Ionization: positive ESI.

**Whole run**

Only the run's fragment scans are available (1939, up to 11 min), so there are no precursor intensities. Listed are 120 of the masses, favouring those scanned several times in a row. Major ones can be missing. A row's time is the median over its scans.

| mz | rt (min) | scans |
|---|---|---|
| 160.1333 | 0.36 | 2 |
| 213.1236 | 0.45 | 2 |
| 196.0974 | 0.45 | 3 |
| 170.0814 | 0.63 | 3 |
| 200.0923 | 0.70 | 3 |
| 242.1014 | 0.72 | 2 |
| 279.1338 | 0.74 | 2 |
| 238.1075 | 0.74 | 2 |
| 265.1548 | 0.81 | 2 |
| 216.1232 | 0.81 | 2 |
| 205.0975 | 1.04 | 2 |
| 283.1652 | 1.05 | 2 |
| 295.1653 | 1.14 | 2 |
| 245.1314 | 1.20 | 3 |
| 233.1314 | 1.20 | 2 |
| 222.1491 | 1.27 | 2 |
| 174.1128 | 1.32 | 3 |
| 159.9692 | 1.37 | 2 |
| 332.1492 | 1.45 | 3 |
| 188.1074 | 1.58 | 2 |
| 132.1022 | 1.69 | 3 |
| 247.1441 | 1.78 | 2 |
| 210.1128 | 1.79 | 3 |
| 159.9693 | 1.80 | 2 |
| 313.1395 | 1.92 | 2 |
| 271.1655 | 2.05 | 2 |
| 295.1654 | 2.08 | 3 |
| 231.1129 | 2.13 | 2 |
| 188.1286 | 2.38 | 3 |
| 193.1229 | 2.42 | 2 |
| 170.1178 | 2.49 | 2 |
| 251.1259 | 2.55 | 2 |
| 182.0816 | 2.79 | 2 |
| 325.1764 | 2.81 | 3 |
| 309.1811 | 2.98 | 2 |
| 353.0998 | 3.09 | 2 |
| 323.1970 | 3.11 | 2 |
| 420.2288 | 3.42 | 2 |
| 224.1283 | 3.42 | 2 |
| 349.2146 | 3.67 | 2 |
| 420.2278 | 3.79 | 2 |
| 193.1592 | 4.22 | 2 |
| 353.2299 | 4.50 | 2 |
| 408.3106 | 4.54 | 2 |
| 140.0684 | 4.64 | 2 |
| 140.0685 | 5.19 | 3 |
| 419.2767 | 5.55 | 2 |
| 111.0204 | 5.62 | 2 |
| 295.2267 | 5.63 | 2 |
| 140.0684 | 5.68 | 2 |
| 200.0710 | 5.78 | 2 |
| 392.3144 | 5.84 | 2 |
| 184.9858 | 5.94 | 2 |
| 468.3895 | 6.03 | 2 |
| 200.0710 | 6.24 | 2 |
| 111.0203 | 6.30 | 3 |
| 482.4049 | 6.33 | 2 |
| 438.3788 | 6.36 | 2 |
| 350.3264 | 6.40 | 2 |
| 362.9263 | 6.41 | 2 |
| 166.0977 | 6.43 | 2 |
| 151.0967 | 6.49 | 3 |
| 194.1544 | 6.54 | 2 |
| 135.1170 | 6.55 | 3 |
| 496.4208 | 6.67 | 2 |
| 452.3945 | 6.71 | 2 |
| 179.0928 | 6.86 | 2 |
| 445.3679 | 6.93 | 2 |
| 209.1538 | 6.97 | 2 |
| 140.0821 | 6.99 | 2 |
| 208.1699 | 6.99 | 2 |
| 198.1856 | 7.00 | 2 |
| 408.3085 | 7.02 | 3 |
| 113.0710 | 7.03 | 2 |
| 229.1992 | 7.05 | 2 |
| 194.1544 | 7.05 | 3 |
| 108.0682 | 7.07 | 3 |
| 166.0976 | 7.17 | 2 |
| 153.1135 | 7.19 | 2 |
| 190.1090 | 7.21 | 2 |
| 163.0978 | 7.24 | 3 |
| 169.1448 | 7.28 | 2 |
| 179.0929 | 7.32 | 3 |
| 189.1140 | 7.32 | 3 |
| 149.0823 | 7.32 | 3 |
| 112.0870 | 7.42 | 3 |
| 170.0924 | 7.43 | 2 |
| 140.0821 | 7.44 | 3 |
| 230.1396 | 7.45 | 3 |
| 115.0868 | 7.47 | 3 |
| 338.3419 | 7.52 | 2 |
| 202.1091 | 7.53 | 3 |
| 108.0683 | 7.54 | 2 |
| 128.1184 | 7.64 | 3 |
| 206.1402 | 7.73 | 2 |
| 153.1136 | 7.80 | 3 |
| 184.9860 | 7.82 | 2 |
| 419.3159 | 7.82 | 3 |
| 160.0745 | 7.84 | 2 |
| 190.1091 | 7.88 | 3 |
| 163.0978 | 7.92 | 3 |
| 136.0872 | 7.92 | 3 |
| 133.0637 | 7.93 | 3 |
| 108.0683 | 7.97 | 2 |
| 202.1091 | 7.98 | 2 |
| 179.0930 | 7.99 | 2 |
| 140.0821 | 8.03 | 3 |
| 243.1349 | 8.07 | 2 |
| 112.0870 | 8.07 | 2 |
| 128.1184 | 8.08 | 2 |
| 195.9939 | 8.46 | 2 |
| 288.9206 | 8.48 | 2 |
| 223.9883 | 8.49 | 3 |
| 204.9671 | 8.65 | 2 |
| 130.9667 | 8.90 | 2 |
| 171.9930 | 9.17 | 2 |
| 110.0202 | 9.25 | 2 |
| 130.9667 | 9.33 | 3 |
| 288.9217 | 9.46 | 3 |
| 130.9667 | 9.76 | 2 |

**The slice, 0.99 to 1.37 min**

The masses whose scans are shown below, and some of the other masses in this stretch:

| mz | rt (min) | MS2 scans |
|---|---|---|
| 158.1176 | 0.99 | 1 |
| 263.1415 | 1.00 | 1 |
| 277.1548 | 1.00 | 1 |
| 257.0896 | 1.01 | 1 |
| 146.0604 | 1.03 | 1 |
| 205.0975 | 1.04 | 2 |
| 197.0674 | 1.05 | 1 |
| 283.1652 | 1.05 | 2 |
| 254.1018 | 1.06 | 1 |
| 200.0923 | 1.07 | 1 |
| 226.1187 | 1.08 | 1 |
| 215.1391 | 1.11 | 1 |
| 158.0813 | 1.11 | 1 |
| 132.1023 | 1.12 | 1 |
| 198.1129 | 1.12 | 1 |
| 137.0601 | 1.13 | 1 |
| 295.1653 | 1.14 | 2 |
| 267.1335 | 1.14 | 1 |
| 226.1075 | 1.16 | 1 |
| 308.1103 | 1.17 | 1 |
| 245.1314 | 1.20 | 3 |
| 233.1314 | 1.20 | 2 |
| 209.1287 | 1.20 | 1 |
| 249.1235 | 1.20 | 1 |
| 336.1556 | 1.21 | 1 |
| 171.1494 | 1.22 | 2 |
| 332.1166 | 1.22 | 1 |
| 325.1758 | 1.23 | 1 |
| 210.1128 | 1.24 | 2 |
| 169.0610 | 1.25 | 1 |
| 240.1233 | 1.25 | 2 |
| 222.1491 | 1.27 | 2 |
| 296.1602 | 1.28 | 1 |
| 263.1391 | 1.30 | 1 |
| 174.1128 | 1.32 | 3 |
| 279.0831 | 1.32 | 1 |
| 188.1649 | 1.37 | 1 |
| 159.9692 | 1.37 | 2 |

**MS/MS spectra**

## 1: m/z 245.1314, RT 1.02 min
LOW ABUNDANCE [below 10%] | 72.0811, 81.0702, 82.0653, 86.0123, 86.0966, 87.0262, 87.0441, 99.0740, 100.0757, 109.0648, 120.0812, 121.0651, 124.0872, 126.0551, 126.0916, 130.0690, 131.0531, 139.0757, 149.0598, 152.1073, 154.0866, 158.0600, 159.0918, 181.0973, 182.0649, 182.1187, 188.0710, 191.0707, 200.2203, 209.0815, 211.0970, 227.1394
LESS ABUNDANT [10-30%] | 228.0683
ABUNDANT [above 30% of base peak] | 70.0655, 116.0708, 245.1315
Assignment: Ion formula probably C11H21N2O2S+. This ion alone may not settle the call.
Annotated peaks:
- 245.1315 = C11H21N2O2S+ precursor
- 182.1187 = C10H16NO2+
- 181.0973 = C9H13N2O2+
- 159.0918 = C10H11N2+
- 154.0866 = C8H12NO2+
- 152.1073 = C9H14NO+
- 139.0757 = C8H11O2+
- 131.0531 = C6H11OS+
- 130.0690 = C6H12NS+
- 126.0916 = C7H12NO+
- 126.0551 = C6H8NO2+
- 121.0651 = C8H9O+
- 120.0812 = C8H10N+
- 116.0708 = C5H10NO2+
- 109.0648 = C7H9O+
- 100.0757 = C5H10NO+
- 87.0441 = C4H7O2+
- 87.0262 = C4H7S+
- 86.0966 = C5H12N+
- 82.0653 = C5H8N+
- 81.0702 = C6H9+
- 72.0811 = C4H10N+
- 70.0655 = C4H8N+

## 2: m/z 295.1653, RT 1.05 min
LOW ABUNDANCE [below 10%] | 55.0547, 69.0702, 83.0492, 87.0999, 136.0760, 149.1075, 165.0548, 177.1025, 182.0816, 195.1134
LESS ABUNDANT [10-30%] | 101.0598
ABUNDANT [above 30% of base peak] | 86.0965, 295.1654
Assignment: Tentatively H-Leu-Tyr-OH, CC(C)CC(N)C(=O)NC(Cc1ccc(O)cc1)C(=O)O or a related isomer (C15H22N2O4, [M+H]+).
Annotated peaks:
- 295.1654 = C15H23N2O4+ precursor
- 195.1134 = C10H15N2O2+
- 182.0816 = C9H12NO3+
- 177.1025 = C10H13N2O+
- 101.0598 = C5H9O2+
- 86.0965 = C5H12N+
- 69.0702 = C5H9+
- 55.0547 = C4H7+

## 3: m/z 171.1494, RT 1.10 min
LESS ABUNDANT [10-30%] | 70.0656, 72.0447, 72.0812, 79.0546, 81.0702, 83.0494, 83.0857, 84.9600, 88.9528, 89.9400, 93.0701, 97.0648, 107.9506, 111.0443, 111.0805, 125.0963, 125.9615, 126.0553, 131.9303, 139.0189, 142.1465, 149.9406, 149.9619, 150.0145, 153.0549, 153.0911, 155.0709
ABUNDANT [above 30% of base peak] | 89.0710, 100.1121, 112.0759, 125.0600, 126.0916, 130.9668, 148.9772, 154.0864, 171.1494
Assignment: Ion formula probably C9H19N2O+. A better scan would help confirm this. Much of the strong signal is not assigned to this ion.

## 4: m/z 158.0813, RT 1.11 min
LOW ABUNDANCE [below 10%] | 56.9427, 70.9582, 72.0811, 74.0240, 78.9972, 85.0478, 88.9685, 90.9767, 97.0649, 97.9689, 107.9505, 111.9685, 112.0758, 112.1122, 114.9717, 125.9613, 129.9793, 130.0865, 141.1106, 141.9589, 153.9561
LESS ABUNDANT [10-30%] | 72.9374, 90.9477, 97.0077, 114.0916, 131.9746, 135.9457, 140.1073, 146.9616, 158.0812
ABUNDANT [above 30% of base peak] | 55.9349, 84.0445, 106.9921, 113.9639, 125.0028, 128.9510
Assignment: C7H12NO3+; most likely C7H11NO3 as [M+H]+. No structure assigned. Much of the strong signal is not assigned to this ion.

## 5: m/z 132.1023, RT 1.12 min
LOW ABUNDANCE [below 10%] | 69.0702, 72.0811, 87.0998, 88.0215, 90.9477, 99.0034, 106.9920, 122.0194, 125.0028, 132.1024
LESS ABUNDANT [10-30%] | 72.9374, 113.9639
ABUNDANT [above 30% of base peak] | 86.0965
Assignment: C6H14NO2+; most likely C6H13NO2 as [M+H]+. No structure assigned. Class: Carboxylic acids and derivatives.
Annotated peaks:
- 132.1024 = C6H14NO2+ precursor
- 86.0965 = C5H12N+
- 72.0811 = C4H10N+
- 69.0702 = C5H9+
Ranked candidates for C6H13NO2 [M+H]+:
- Leucine, CC(C)CC(N)C(=O)O (0.29)
- Isoleucine, CCC(C)C(N)C(=O)O (0.12)
- Norleucine, CCCCC(N)C(=O)O (0.05)
- something else (0.54)

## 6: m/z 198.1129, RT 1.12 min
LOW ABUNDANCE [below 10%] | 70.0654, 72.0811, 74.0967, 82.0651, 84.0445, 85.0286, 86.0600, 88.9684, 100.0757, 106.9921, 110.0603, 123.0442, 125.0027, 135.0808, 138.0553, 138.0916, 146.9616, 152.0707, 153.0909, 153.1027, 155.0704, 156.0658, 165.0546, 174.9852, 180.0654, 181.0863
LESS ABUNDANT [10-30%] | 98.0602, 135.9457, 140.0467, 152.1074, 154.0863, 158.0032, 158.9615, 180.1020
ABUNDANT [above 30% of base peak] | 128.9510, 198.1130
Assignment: Ion formula probably C10H16NO3+. This spectrum alone may not be enough to confirm it.
Annotated peaks:
- 198.1130 = C10H16NO3+ precursor
- 181.0863 = C10H13O3+
- 180.1020 = C10H14NO2+
- 156.0658 = C7H10NO3+
- 155.0704 = C8H11O3+
- 154.0863 = C8H12NO2+
- 153.0909 = C9H13O2+
- 152.1074 = C9H14NO+
- 152.0707 = C8H10NO2+
- 140.0467 = C7H8O3+•
- 138.0916 = C8H12NO+
- 138.0553 = C7H8NO2+
- 135.0808 = C9H11O+
- 123.0442 = C7H7O2+
- 110.0603 = C6H8NO+
- 100.0757 = C5H10NO+
- 98.0602 = C5H8NO+
- 86.0600 = C4H8NO+
- 85.0286 = C4H5O2+
- 84.0445 = C4H6NO+
- 82.0651 = C5H8N+
- 74.0967 = C4H12N+
- 72.0811 = C4H10N+
- 70.0654 = C4H8N+

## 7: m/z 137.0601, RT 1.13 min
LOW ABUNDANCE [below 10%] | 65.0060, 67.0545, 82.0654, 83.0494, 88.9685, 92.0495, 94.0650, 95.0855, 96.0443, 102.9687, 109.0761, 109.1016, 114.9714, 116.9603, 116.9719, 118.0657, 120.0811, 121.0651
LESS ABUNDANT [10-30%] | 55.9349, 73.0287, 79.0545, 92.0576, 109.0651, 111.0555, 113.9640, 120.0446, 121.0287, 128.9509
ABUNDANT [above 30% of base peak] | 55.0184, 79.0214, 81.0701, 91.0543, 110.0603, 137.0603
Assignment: Ion formula probably C8H9O2+.
Annotated peaks:
- 137.0603 = C8H9O2+ precursor
- 121.0287 = C7H5O2+
- 109.0651 = C7H9O+
- 91.0543 = C7H7+
- 83.0494 = C5H7O+
- 81.0701 = C6H9+
- 79.0545 = C6H7+
- 73.0287 = C3H5O2+
- 67.0545 = C5H7+
- 55.0184 = C3H3O+
Ranked candidates for C8H8O2 [M+H]+:
- alpha-Methyl-2-furanacrolein, CC(C=O)=Cc1ccco1 (0.07)
- 5,6-dihydro-4H-1-benzofuran-2-one, O=C1C=C2CCCC=C2O1 (0.03)
- something else (0.90)

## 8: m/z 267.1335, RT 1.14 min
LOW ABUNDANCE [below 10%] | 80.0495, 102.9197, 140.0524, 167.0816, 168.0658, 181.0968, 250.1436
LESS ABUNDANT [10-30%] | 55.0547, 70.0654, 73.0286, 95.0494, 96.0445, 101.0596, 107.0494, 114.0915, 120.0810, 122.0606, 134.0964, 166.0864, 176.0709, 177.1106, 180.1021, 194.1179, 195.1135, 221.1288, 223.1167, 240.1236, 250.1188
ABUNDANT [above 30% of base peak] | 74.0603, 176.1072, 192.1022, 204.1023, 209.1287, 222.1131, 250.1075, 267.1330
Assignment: Tentatively H-Thr-Phe-OH, CC(O)C(N)C(=O)NC(Cc1ccccc1)C(=O)O or a related isomer (C13H18N2O4, [M+H]+). A better scan would help confirm this.
Annotated peaks:
- 267.1330 = C13H19N2O4+ precursor
- 250.1075 = C13H16NO4+
- 240.1236 = C12H18NO4+
- 222.1131 = C12H16NO3+
- 221.1288 = C12H17N2O2+
- 209.1287 = C11H17N2O2+
- 204.1023 = C12H14NO2+
- 195.1135 = C10H15N2O2+
- 194.1179 = C11H16NO2+
- 192.1022 = C11H14NO2+
- 181.0968 = C9H13N2O2+
- 180.1021 = C10H14NO2+
- 176.1072 = C11H14NO+
- 176.0709 = C10H10NO2+
- 168.0658 = C8H10NO3+
- 167.0816 = C8H11N2O2+
- 166.0864 = C9H12NO2+
- 134.0964 = C9H12N+
- 122.0606 = C7H8NO+
- 120.0810 = C8H10N+
- 114.0915 = C6H12NO+
- 107.0494 = C7H7O+
- 101.0596 = C5H9O2+
- 96.0445 = C5H6NO+
- 95.0494 = C6H7O+
- 80.0495 = C5H6N+
- 74.0603 = C3H8NO+
- 73.0286 = C3H5O2+
- 70.0654 = C4H8N+
- 55.0547 = C4H7+

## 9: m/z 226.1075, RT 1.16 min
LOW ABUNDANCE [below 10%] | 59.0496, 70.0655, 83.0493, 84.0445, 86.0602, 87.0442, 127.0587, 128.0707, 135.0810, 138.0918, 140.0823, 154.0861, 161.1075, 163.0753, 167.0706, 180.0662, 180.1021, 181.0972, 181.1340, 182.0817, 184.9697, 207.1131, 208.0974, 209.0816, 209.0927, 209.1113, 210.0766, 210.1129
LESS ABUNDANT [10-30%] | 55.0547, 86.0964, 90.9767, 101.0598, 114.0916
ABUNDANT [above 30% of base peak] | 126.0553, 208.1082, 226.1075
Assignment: Ion formula probably C11H16NO4+.
Annotated peaks:
- 226.1075 = C11H16NO4+ precursor
- 210.0766 = C10H12NO4+
- 209.0816 = C11H13O4+
- 208.0974 = C11H14NO3+
- 182.0817 = C9H12NO3+
- 180.1021 = C10H14NO2+
- 180.0662 = C9H10NO3+
- 167.0706 = C9H11O3+
- 163.0753 = C10H11O2+
- 154.0861 = C8H12NO2+
- 135.0810 = C9H11O+
- 126.0553 = C6H8NO2+
- 114.0916 = C6H12NO+
- 101.0598 = C5H9O2+
- 87.0442 = C4H7O2+
- 86.0964 = C5H12N+
- 86.0602 = C4H8NO+
- 83.0493 = C5H7O+
- 70.0655 = C4H8N+
- 59.0496 = C3H7O+
- 55.0547 = C4H7+
Ranked candidates for C11H15NO4 [M+H]+:
- 5-(3-hydroxy-2-methyl-4-oxo-1-pyridinyl)pentanoic acid, Cc1c(O)c(=O)ccn1CCCCC(=O)O (0.10)
- something else (0.90)

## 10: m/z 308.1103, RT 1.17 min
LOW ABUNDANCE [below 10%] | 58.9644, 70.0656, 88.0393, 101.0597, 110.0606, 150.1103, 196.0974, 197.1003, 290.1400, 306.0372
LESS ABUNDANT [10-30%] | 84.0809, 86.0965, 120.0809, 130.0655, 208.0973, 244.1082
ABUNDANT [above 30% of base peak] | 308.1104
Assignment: Ion formula probably C13H19NNaO6+. A better scan would help confirm this.
Annotated peaks:
- 308.1104 = C13H19NNaO6+ precursor
- 208.0973 = C11H14NO3+
- 196.0974 = C10H14NO3+
- 130.0655 = C9H8N+
- 120.0809 = C8H10N+
- 110.0606 = C6H8NO+
- 101.0597 = C5H9O2+
- 88.0393 = C3H6NO2+
- 86.0965 = C5H12N+
- 84.0809 = C5H10N+
- 70.0656 = C4H8N+

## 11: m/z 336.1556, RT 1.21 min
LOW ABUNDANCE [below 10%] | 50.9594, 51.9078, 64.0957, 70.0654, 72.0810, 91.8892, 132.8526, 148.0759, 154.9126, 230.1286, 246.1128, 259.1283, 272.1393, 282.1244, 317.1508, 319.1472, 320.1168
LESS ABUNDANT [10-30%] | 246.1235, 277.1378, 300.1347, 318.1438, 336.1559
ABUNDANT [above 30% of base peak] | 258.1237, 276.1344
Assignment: C16H22N3O5+; most likely C16H21N3O5 as [M+H]+. No structure assigned.
Annotated peaks:
- 336.1559 = C16H22N3O5+ precursor
- 300.1347 = C16H18N3O3+
- 282.1244 = C16H16N3O2+
- 276.1344 = C14H18N3O3+
- 272.1393 = C15H18N3O2+
- 258.1237 = C14H16N3O2+
- 246.1235 = C13H16N3O2+
- 246.1128 = C14H16NO3+
- 230.1286 = C13H16N3O+
- 148.0759 = C9H10NO+
- 72.0810 = C4H10N+
- 70.0654 = C4H8N+

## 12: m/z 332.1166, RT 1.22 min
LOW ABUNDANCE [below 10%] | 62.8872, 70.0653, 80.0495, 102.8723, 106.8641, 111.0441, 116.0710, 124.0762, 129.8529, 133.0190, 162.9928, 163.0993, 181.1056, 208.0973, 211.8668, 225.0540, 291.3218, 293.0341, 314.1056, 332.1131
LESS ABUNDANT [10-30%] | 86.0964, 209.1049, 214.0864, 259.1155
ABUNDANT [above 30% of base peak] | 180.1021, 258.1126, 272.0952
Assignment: Candidate ion formulas, none certain: C17H19ClN3O2+, score 0.16. Precursor loses C2H4O2 to 272.0952. Low-mass fragments fit 111.0441 C6H7O2+, 86.0964 C5H12N+, 70.0653 C4H8N+.

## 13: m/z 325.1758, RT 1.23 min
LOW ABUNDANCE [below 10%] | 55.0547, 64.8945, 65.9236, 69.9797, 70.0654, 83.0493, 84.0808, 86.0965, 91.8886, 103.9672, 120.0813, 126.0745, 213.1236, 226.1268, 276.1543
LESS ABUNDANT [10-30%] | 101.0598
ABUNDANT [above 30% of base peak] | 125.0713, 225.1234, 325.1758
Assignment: Ion formula probably C16H25N2O5+. This ion alone may not settle the call.
Annotated peaks:
- 325.1758 = C16H25N2O5+ precursor
- 225.1234 = C11H17N2O3+
- 125.0713 = C6H9N2O+
- 101.0598 = C5H9O2+
- 86.0965 = C5H12N+
- 83.0493 = C5H7O+
- 70.0654 = C4H8N+
- 55.0547 = C4H7+

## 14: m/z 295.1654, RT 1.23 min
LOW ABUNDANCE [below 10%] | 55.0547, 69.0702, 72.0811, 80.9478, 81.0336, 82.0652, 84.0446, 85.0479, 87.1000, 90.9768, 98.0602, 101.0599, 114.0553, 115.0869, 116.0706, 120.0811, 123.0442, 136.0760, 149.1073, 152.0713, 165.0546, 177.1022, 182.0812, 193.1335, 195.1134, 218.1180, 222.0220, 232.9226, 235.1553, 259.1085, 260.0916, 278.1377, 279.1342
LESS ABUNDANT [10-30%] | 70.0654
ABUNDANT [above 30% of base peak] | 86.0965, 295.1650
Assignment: Tentatively H-Leu-Tyr-OH, CC(C)CC(N)C(=O)NC(Cc1ccc(O)cc1)C(=O)O or a related isomer (C15H22N2O4, [M+H]+).
Annotated peaks:
- 295.1650 = C15H23N2O4+ precursor
- 279.1342 = C14H19N2O4+
- 218.1180 = C13H16NO2+
- 195.1134 = C10H15N2O2+
- 193.1335 = C11H17N2O+
- 182.0812 = C9H12NO3+
- 177.1022 = C10H13N2O+
- 165.0546 = C9H9O3+
- 149.1073 = C9H13N2+
- 136.0760 = C8H10NO+
- 120.0811 = C8H10N+
- 115.0869 = C5H11N2O+
- 114.0553 = C5H8NO2+
- 101.0599 = C5H9O2+
- 86.0965 = C5H12N+
- 84.0446 = C4H6NO+
- 81.0336 = C5H5O+
- 72.0811 = C4H10N+
- 70.0654 = C4H8N+
- 69.0702 = C5H9+
- 55.0547 = C4H7+
Ranked candidates for C15H22N2O4 [M+H]+:
- H-Leu-Tyr-OH, CC(C)CC(N)C(=O)NC(Cc1ccc(O)cc1)C(=O)O (0.26)
- Ile-Tyr, CCC(C)C(N)C(=O)NC(Cc1ccc(O)cc1)C(=O)O (0.15)
- 2-(6-aminohexanoylamino)-3-(4-hydroxyphenyl)propanoic acid, NCCCCCC(=O)NC(Cc1ccc(O)cc1)C(=O)O (0.05)
- something else (0.54)

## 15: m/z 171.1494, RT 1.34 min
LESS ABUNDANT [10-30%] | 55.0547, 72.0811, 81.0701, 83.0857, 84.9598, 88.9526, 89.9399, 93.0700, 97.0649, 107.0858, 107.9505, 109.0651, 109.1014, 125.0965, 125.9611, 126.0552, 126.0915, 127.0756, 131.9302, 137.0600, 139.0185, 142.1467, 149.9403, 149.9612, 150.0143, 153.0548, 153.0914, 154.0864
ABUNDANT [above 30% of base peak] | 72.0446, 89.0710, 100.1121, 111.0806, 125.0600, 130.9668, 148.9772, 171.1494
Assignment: Ion formula probably C9H19N2O+. A better scan would help confirm this. Much of the strong signal is not assigned to this ion.

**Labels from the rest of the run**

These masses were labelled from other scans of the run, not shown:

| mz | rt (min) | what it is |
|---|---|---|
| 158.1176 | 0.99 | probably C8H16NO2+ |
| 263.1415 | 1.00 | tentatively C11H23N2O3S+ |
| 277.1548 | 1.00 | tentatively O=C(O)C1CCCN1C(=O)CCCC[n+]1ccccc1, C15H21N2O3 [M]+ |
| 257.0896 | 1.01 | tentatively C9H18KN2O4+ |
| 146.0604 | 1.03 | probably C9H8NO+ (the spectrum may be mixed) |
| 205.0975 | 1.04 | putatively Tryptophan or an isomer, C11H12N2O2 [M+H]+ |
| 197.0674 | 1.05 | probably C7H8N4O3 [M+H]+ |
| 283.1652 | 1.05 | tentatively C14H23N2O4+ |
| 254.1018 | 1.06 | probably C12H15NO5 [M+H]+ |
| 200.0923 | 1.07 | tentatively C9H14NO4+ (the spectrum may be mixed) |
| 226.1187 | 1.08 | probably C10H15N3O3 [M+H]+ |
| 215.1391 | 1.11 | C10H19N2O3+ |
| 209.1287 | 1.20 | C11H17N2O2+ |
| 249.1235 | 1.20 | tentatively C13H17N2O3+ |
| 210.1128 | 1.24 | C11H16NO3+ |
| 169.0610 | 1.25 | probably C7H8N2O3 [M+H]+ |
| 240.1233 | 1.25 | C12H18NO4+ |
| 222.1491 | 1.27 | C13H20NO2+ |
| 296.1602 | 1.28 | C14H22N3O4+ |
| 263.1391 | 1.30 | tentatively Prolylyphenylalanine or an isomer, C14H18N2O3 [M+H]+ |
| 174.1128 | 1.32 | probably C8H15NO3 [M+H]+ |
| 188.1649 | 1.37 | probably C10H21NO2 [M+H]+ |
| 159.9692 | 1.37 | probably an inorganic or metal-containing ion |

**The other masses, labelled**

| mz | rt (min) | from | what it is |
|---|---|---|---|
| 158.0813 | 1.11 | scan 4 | probably C7H11NO3 [M+H]+ (the spectrum may be mixed) |
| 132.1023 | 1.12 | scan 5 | probably C6H13NO2 [M+H]+ |
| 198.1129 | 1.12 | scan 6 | tentatively C10H16NO3+ |
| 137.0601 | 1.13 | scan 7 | tentatively C8H9O2+ |
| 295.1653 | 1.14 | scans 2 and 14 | tentatively H-Leu-Tyr-OH or an isomer, C15H22N2O4 [M+H]+ |
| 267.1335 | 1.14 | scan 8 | tentatively H-Thr-Phe-OH or an isomer, C13H18N2O4 [M+H]+ |
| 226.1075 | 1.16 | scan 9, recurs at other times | tentatively C11H16NO4+ (perhaps background, or a peak's tail) |
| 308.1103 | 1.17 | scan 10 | tentatively C13H19NNaO6+ |
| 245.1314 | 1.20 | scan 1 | tentatively C11H21N2O2S+ |
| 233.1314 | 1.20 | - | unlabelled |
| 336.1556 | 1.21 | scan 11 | probably C16H21N3O5 [M+H]+ |
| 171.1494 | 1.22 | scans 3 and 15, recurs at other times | tentatively C9H19N2O+ (the spectrum may be mixed) (perhaps background, or a peak's tail) |
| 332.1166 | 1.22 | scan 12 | unlabelled |
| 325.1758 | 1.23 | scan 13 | tentatively C16H25N2O5+ |
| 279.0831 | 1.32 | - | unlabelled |